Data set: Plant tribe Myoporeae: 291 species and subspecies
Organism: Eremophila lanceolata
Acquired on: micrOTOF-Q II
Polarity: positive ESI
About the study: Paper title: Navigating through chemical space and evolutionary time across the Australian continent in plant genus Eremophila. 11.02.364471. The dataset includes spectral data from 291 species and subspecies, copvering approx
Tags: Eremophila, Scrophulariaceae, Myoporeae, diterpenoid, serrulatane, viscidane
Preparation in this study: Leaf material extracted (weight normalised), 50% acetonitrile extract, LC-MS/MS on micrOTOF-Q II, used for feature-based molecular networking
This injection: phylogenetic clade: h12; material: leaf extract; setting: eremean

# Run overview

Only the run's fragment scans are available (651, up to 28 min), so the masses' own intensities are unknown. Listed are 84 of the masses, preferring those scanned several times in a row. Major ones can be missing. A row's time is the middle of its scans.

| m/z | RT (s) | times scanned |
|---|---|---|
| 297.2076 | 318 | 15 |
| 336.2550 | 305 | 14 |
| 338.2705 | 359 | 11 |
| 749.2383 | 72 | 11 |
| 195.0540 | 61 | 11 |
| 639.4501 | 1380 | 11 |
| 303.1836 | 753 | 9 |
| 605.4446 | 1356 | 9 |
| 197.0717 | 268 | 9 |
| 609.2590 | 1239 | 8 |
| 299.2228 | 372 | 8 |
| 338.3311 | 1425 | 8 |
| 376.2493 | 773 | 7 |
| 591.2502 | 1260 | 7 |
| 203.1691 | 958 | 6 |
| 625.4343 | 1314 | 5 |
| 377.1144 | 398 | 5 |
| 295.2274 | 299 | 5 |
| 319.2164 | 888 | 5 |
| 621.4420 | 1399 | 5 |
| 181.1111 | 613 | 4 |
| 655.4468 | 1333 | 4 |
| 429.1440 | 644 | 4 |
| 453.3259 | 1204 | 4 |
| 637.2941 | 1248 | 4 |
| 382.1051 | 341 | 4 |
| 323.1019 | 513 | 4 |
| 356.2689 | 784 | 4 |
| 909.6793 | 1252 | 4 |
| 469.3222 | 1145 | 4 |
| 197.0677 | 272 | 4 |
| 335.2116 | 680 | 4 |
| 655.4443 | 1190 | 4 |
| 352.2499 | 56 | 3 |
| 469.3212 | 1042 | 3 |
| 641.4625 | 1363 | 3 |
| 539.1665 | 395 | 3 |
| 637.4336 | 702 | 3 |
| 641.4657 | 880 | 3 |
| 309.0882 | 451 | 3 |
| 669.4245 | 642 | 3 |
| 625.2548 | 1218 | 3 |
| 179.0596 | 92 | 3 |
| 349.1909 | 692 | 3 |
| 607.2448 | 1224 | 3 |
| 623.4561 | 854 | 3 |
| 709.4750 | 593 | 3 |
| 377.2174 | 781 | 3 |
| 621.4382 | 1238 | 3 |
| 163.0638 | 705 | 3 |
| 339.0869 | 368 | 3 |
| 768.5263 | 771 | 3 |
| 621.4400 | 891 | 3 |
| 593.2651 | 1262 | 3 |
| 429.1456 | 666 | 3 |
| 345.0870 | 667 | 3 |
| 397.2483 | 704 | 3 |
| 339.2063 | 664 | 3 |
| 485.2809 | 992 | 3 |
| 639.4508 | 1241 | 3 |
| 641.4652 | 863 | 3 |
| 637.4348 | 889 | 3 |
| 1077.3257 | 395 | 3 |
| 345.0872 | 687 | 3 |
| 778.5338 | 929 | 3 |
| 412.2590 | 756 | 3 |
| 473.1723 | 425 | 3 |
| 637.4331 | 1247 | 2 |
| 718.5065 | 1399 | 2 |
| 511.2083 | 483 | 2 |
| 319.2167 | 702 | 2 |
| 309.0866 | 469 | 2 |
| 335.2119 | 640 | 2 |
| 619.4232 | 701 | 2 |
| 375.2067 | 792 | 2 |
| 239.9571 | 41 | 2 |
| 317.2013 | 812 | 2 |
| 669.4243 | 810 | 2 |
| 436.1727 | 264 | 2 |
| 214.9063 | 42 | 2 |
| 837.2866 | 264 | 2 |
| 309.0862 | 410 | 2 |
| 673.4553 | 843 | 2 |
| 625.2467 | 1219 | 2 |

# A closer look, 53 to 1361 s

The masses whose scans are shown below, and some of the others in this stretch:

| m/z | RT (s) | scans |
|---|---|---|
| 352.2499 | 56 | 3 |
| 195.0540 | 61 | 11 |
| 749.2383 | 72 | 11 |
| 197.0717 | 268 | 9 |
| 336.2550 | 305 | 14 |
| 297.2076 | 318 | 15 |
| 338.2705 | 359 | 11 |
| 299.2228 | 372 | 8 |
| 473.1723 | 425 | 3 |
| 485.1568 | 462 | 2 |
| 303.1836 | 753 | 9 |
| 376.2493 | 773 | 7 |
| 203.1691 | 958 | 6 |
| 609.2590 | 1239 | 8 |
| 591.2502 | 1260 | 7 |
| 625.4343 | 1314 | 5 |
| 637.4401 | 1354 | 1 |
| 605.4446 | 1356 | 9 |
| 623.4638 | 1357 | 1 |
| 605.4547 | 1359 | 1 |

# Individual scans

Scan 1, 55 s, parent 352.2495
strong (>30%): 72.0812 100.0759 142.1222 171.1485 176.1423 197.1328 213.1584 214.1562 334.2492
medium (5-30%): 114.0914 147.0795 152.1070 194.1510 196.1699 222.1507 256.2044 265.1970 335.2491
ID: Ion formula probably C20H34NO4+. A better scan would help confirm this. (p = 0.82).
Assigned peaks: 72.0812 C4H10N+; 100.0759 C5H10NO+; 114.0914 C6H12NO+; 142.1222 C8H16NO+; 147.0795 C10H11O+; 152.1070 C9H14NO+; 176.1423 C12H18N+; 196.1699 C12H22NO+; 222.1507 C13H20NO2+; 256.2044 C18H26N+

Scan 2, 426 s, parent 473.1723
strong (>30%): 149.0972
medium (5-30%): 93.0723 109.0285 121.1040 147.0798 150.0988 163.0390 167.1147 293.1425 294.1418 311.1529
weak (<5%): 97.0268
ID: Ion formula probably C25H29O9+. (p = 0.86).
Assigned peaks: 97.0268 C5H5O2+; 109.0285 C6H5O2+; 147.0798 C10H11O+; 149.0972 C10H13O+; 163.0390 C9H7O3+
Possible structures for C25H30O10 [M+H-H2O]+ (probability): CC(C)(O)C1CC=C(C(=O)OCC2OC(Oc3ccc4ccc(=O)oc4c3)C(O)C(O)C2O)CC1 (in silico), p=12%; not listed, p=88%

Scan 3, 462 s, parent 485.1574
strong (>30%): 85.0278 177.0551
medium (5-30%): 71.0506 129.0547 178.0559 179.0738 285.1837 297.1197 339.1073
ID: The ion is C22H29O12+. (p = 1.00).
Assigned peaks: 71.0506 C4H7O+; 85.0278 C4H5O2+; 129.0547 C6H9O3+; 177.0551 C10H9O3+; 285.1837 C19H25O2+; 297.1197 C11H21O9+; 339.1073 C16H19O8+

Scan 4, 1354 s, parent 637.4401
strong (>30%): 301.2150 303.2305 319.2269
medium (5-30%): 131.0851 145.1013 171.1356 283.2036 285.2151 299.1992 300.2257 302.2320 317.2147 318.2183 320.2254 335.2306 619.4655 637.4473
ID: Ion formula probably C40H61O6+. (p = 0.77).
Assigned peaks: 131.0851 C10H11+; 145.1013 C11H13+; 283.2036 C20H27O+; 299.1992 C20H27O2+; 301.2150 C20H29O2+; 303.2305 C20H31O2+; 319.2269 C20H31O3+; 637.4473 C40H61O6+ precursor

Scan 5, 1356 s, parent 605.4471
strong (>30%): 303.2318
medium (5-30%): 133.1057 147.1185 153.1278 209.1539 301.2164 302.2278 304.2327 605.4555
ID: The ion is C40H61O4+. (p = 0.97).
Assigned peaks: 147.1185 C11H15+; 153.1278 C10H17O+; 209.1539 C13H21O2+; 301.2164 C20H29O2+; 303.2318 C20H31O2+; 605.4555 C40H61O4+ precursor
Possible structures for C20H30O2 [2M+H]+ (probability): Methyltestosterone, CC12CCC(=O)C=C1CCC1C2CCC2(C)C1CCC2(C)O, p=17%; Salviol, CC(C)c1cc2c(cc1O)C1(C)CC(O)CC(C)(C)C1CC2, p=5%; not listed, p=78%

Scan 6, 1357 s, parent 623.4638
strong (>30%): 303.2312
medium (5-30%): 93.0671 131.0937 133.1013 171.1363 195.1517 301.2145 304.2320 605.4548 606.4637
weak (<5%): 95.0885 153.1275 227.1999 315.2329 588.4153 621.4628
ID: Ion formula probably C40H63O5+. This ion alone may not settle the call. (p = 0.88).
Assigned peaks: 133.1013 C10H13+; 153.1275 C10H17O+; 171.1363 C10H19O2+; 227.1999 C14H27O2+; 301.2145 C20H29O2+; 303.2312 C20H31O2+; 315.2329 C21H31O2+; 605.4548 C40H61O4+

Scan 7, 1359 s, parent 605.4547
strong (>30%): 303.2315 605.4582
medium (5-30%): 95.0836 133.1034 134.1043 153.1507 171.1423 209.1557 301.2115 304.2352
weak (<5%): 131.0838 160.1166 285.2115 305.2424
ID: The ion is C40H61O4+. A better scan would help confirm this. (p = 0.95).
Assigned peaks: 95.0836 C7H11+; 131.0838 C10H11+; 209.1557 C13H21O2+; 303.2315 C20H31O2+; 605.4582 C40H61O4+ precursor

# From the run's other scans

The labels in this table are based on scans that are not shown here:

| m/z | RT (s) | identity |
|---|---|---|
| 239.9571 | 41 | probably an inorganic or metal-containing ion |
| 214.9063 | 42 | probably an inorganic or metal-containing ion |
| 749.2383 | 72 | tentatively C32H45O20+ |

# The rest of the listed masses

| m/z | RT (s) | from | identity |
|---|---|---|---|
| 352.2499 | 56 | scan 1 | tentatively C20H34NO4+ |
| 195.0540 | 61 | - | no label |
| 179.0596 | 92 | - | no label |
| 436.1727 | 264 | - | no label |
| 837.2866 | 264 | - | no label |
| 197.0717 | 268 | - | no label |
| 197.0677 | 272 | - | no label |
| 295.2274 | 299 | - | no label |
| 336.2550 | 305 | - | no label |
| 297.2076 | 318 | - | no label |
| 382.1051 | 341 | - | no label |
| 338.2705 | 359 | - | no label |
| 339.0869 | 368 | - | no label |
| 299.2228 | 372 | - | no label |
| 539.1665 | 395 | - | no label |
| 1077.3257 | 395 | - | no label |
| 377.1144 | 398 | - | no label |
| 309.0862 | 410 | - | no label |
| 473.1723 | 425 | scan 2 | tentatively C25H29O9+ |
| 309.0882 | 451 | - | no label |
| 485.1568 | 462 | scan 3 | C22H29O12+ |
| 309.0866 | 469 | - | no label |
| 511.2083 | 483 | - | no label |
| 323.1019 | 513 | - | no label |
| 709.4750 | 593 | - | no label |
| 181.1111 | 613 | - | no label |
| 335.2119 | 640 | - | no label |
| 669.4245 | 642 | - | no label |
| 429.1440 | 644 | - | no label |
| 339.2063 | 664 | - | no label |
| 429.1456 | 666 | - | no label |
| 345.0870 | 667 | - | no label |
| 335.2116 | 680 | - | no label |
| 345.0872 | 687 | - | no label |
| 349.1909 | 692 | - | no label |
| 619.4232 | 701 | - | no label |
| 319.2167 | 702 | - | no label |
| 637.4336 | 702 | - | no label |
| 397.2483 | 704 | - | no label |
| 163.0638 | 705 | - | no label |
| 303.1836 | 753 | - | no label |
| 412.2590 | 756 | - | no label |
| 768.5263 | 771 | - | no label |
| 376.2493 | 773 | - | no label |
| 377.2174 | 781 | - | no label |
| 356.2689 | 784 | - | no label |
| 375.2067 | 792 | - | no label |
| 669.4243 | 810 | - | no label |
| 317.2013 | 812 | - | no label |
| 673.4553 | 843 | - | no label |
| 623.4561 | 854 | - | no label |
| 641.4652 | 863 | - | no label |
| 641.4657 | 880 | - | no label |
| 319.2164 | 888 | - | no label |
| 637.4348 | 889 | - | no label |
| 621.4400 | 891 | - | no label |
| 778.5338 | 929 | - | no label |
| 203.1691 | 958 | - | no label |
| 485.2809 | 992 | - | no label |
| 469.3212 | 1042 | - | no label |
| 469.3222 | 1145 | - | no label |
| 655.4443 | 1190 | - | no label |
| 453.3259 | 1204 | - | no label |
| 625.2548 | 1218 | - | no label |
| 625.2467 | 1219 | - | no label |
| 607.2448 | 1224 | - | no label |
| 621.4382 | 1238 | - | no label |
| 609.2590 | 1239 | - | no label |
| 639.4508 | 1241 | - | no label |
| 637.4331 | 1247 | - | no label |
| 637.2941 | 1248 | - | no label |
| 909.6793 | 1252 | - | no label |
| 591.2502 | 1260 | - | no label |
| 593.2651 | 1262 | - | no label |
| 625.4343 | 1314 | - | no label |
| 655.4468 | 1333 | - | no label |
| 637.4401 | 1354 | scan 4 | tentatively C40H61O6+ |
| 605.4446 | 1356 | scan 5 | C40H61O4+ |
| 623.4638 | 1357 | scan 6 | tentatively C40H63O5+ |
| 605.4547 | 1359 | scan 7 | probably C40H61O4+ |
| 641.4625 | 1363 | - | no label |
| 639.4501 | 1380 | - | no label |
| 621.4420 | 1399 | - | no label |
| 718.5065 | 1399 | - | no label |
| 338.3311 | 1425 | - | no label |